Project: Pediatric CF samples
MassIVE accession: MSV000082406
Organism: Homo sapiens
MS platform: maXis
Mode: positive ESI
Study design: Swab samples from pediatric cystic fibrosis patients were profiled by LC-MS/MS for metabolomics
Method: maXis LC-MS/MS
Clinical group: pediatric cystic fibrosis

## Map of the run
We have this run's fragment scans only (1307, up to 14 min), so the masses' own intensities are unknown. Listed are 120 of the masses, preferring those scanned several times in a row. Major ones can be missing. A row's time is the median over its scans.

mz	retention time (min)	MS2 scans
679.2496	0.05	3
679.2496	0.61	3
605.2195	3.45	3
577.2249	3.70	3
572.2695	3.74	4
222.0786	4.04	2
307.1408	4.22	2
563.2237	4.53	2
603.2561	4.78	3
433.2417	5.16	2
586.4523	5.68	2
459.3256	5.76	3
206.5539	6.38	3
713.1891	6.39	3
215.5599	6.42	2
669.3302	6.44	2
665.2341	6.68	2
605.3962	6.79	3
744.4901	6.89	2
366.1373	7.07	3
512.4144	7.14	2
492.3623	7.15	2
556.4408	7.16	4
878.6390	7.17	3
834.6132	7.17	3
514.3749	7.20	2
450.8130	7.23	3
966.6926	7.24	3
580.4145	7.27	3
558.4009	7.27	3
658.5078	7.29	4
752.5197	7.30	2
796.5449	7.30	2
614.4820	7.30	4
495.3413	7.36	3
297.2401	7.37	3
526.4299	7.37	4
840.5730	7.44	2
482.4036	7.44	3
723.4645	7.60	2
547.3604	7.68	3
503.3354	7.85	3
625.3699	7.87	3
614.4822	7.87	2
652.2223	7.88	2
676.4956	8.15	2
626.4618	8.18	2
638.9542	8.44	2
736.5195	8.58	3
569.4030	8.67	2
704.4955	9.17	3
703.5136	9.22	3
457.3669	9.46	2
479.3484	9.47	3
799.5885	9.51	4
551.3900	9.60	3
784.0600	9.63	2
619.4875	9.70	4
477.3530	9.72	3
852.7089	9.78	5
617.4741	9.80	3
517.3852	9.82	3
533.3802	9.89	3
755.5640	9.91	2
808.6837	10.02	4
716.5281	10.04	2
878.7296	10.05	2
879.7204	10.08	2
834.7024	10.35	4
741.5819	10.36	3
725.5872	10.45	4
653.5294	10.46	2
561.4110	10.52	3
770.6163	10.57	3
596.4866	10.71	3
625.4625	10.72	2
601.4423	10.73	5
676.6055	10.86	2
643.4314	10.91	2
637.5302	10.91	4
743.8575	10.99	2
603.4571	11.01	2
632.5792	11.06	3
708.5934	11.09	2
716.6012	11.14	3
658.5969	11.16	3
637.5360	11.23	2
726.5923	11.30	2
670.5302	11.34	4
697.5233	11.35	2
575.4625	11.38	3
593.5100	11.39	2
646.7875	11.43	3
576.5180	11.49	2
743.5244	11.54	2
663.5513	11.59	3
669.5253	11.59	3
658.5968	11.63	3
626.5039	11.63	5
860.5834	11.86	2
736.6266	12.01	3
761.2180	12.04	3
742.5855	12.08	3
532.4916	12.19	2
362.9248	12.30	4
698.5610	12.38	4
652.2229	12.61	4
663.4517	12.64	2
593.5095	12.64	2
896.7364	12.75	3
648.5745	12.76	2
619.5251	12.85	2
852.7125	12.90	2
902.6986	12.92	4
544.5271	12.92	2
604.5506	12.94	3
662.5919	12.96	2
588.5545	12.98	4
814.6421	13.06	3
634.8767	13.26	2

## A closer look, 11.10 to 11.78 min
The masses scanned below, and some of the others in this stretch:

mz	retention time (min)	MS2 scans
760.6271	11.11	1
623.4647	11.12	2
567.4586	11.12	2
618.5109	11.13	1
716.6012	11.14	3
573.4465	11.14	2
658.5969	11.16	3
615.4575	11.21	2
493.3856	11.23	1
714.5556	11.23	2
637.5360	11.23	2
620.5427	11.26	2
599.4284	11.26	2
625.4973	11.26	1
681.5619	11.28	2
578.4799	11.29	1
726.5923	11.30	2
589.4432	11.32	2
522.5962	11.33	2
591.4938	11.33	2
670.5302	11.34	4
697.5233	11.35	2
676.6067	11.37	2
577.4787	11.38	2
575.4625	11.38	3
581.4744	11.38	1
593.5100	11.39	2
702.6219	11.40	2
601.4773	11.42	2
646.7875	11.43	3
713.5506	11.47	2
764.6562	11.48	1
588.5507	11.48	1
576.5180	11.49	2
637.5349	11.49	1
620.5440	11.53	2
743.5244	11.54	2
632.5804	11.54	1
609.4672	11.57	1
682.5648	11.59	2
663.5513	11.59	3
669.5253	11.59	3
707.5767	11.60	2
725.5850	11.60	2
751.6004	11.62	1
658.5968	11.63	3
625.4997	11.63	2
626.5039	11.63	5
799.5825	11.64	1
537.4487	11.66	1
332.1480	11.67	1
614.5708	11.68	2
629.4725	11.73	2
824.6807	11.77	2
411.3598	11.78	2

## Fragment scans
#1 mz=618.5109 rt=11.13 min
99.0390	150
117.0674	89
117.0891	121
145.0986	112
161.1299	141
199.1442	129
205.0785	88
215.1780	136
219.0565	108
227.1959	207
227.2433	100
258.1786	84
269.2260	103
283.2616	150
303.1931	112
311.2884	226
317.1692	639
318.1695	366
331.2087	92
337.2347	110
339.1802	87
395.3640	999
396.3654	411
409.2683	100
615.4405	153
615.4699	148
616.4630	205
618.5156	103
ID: Ion formula probably C38H68NO5+. This scan alone may not settle the call.

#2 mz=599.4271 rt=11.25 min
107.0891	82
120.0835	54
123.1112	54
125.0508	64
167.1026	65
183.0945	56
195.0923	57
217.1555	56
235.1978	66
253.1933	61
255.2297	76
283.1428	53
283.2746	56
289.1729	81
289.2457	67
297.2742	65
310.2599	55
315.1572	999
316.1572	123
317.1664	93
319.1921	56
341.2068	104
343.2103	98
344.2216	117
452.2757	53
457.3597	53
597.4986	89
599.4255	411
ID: Ion C37H59O6+, likely [M+H]+ of C37H58O6; structure open. This scan alone may not settle the call.
Peak formulas, by exact mass: 253.1933 C19H25+; 315.1572 C19H23O4+; 343.2103 C18H31O6+; 599.4255 C37H59O6+ precursor
Structure candidates for C37H58O6 [M+H]+, most likely first: Hericenone G, CCCCCCCCCCCCCCCCCC(=O)OCc1cc(OC)c2c(c1C=O)OC(C)(CC(=O)C=C(C)C)CC2: 28%; Hericenone D, CCCCCCCCCCCCCCCCCC(=O)OCc1cc(OC)c(CC=C(C)CC(=O)C=C(C)C)c(O)c1C=O: 23%; other: 49%

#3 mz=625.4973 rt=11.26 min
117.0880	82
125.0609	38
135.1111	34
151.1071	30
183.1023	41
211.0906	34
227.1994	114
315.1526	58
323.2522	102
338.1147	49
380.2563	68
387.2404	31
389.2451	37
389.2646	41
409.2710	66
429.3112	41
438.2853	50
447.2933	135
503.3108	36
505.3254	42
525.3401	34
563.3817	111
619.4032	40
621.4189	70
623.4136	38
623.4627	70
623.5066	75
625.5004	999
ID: Ion formula probably C35H70NaO7+. This ion alone may not settle the call.

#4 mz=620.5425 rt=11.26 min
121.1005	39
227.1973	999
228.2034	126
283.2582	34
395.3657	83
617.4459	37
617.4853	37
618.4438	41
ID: Ion formula probably C35H74NO7+. This scan alone may not settle the call. Some main peaks are unassigned, so the spectrum may be mixed.

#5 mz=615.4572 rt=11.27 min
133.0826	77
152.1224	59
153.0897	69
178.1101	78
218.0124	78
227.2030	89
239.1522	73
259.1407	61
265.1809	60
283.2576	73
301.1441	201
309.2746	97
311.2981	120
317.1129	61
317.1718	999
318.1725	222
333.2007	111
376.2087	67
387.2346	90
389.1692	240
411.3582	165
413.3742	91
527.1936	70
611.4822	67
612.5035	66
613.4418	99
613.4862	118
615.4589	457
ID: Ion formula probably C36H64NaO6+. This scan alone may not settle the call.
Peak formulas, by exact mass: 153.0897 C9H13O2+; 309.2746 C18H38NaO2+; 317.1718 C17H26NaO4+; 411.3582 C27H48NaO+; 413.3742 C27H50NaO+; 615.4589 C36H64NaO6+ precursor

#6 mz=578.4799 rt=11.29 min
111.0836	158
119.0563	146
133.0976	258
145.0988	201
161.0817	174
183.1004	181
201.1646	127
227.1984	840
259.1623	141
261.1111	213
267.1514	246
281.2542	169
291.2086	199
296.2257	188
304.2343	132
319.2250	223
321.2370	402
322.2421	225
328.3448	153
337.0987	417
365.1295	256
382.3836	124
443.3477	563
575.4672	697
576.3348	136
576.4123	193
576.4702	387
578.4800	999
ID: Fragments with one fitting formula: 161.0817 C8H9N4+.

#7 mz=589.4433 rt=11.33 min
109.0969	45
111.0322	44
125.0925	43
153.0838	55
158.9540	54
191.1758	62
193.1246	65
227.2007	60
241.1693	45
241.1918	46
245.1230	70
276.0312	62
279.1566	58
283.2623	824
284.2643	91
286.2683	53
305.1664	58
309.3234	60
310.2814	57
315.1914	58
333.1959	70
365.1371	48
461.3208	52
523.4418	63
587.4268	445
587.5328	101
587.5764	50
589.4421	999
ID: Ion formula probably C36H61O6+. This scan alone may not settle the call.
Peak formulas, by exact mass: 227.2007 C14H27O2+; 283.2623 C18H35O2+; 589.4421 C36H61O6+ precursor

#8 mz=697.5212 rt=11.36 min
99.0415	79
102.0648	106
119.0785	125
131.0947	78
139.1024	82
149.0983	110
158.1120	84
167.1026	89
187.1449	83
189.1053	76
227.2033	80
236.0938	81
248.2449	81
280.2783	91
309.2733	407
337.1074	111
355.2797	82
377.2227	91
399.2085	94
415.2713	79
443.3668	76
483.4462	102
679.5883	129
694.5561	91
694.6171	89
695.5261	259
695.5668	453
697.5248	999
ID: Ion formula probably C38H74NaO9+. This ion alone may not settle the call.

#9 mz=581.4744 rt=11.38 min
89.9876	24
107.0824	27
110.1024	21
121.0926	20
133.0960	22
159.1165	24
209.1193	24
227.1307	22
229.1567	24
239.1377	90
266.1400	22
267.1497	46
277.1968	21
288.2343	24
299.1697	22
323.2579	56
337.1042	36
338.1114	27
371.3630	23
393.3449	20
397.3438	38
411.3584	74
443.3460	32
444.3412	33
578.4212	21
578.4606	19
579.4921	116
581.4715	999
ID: Ion formula probably C33H66NaO6+. This ion alone may not settle the call.

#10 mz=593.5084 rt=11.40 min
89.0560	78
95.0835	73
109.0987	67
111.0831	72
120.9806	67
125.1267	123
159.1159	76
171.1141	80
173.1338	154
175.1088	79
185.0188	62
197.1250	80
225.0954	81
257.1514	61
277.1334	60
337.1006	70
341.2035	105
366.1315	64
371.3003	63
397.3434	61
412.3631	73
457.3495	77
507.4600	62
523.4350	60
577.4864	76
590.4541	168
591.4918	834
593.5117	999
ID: Ion formula probably C35H70NaO5+. This ion alone may not settle the call.

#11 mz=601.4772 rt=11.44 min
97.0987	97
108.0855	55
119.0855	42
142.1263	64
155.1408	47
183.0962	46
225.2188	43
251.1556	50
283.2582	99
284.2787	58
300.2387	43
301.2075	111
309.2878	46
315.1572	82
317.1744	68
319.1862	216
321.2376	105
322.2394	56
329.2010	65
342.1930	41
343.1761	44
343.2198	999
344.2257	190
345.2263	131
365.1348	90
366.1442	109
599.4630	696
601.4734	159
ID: Ion formula probably C36H66NaO5+. This ion alone may not settle the call. Some main peaks are unassigned, so the spectrum may be mixed.

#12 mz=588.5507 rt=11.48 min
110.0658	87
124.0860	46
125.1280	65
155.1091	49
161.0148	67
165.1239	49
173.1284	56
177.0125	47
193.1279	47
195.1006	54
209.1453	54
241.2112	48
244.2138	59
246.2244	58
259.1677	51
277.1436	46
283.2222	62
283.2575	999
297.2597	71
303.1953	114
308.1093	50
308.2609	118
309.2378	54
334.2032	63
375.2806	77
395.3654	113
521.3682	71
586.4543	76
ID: Ion formula probably C35H74NO5+. This scan alone may not settle the call. Some main peaks are unassigned, so the spectrum may be mixed.

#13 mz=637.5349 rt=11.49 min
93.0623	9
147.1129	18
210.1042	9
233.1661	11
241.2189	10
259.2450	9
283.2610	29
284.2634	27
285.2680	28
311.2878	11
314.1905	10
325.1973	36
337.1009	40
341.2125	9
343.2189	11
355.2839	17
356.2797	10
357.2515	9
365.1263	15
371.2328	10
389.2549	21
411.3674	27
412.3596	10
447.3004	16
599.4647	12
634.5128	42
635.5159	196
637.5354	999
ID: Ion formula probably C39H73O6+. This scan alone may not settle the call.

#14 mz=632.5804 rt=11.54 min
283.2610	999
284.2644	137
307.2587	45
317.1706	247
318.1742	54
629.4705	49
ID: Ion C37H78NO6+, likely [M+NH4]+ of C37H74O6; structure open. Likely class: Fatty Acyls.
Peak formulas, by exact mass: 283.2610 C18H35O2+
Structure candidates for C37H74O6 [M+NH4]+, most likely first: CCCCCCCCCCCCCCCC(=O)OCCOCCOCCOCCOCCCCCCCCCCCCC: 50%; other: 50%

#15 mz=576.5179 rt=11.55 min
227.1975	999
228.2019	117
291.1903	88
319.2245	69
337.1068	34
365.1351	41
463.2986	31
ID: Ion formula C33H70NO6+; adduct and structure open. This scan alone may not settle the call. Some main peaks are unassigned, so the spectrum may be mixed.

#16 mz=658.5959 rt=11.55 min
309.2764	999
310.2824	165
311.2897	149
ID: Ion formula probably C39H80NO6+.
Peak formulas, by exact mass: 309.2764 C20H37O2+
Structure candidates for C39H76O6 [M+NH4]+, most likely first: CCCCCCCCC=CCCCCCCCC(=O)OCCOCCOCCOCCOCCCCCCCCCCCCC (in silico): 15%; other: 85%

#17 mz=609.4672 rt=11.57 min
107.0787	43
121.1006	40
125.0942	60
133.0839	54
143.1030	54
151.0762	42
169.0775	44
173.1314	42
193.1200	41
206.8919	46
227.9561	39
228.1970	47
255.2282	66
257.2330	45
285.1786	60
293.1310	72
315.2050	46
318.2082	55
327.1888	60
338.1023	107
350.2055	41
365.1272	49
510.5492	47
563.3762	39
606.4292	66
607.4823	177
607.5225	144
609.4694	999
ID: Fragments with one fitting formula: 173.1314 C13H17+, 121.1006 C9H13+.

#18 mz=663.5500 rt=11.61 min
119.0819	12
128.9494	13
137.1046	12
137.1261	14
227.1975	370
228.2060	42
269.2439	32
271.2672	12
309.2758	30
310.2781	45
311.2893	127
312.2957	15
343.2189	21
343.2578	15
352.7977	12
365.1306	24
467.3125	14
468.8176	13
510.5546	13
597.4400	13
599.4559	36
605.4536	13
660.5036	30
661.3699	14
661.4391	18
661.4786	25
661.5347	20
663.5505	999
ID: Ion formula probably C41H75O6+. This scan alone may not settle the call.

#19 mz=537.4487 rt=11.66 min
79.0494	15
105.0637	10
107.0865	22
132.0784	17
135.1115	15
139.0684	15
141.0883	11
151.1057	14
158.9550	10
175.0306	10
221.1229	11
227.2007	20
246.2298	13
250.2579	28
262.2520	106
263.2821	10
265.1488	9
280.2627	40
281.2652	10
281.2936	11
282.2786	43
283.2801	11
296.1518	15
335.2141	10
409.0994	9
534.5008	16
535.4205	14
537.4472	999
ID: Ion formula probably C31H62NaO5+. This ion alone may not settle the call.

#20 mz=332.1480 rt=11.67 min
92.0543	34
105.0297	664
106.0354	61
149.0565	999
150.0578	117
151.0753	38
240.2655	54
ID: Ion formula C18H22NO5+; adduct and structure open. This scan alone may not settle the call. Some main peaks are unassigned, so the spectrum may be mixed.

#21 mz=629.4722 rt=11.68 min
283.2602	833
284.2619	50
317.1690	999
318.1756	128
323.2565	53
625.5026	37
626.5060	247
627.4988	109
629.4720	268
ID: Ion formula probably C39H65O6+. This scan alone may not settle the call. Some main peaks are unassigned, so the spectrum may be mixed.

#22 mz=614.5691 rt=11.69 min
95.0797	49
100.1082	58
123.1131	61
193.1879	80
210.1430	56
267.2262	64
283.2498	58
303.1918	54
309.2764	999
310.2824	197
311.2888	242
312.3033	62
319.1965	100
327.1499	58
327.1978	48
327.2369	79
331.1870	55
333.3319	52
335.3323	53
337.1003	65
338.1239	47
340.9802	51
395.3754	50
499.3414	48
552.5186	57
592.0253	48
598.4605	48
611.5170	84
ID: Ion formula probably C37H76NO5+. This scan alone may not settle the call.
Peak formulas, by exact mass: 309.2764 C20H37O2+

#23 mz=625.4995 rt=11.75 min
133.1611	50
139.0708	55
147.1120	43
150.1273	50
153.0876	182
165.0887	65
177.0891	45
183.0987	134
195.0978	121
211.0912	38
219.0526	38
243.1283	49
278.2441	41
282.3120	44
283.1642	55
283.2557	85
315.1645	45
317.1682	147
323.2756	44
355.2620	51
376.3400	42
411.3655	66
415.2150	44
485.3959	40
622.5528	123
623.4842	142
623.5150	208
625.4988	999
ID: Fragments with one fitting formula: 150.1273 C10H16N+, 147.1120 C6H15N2O2+.

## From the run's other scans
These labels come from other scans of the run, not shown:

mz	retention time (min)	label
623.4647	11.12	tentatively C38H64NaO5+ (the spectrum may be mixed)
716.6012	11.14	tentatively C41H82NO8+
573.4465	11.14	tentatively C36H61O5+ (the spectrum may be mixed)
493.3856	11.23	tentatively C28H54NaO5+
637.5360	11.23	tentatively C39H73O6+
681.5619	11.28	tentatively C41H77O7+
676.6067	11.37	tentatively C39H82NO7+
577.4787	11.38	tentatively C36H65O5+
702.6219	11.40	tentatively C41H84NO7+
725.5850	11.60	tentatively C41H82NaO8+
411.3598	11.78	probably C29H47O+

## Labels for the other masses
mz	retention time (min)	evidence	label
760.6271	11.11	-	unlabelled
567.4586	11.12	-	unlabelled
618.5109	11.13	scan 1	tentatively C38H68NO5+
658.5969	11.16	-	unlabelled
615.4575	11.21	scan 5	tentatively C36H64NaO6+
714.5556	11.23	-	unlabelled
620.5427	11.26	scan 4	tentatively C35H74NO7+ (the spectrum may be mixed)
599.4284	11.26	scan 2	probably C37H58O6 [M+H]+
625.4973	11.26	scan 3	tentatively C35H70NaO7+, in a PEG-type series, so probably a contaminant
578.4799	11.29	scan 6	unlabelled
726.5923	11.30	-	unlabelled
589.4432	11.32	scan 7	tentatively C36H61O6+
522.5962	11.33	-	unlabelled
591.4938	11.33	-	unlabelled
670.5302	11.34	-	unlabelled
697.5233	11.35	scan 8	tentatively C38H74NaO9+
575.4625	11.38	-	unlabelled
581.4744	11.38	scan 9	tentatively C33H66NaO6+, in a PEG-type series, so probably a contaminant
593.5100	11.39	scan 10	tentatively C35H70NaO5+
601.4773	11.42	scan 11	tentatively C36H66NaO5+ (the spectrum may be mixed)
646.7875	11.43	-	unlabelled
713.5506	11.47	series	probably an ethoxylated polymer, one of a series with steps of C2H4O
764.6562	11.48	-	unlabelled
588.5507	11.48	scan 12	tentatively C35H74NO5+ (the spectrum may be mixed)
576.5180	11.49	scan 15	probably C33H70NO6+ (the spectrum may be mixed)
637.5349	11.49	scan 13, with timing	tentatively C39H73O6+, though it may just be [M+Na]+ of the molecule that gives 632.5804 (C37H74O6)
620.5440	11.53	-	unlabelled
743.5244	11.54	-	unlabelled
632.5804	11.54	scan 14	probably C37H74O6 [M+NH4]+
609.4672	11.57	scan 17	unlabelled
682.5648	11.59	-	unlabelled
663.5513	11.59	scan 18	tentatively C41H75O6+
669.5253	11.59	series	probably an ethoxylated polymer, one of a series with steps of C2H4O
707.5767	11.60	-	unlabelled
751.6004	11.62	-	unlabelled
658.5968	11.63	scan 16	tentatively C39H80NO6+
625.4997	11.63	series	probably an ethoxylated polymer, one of a series with steps of C2H4O
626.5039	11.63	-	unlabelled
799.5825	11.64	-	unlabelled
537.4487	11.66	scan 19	tentatively C31H62NaO5+, in a PEG-type series, so probably a contaminant
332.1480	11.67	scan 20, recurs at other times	probably C18H22NO5+ (the spectrum may be mixed) (perhaps background, or a peak's tail)
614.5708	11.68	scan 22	tentatively C37H76NO5+
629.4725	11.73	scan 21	tentatively C39H65O6+ (the spectrum may be mixed)
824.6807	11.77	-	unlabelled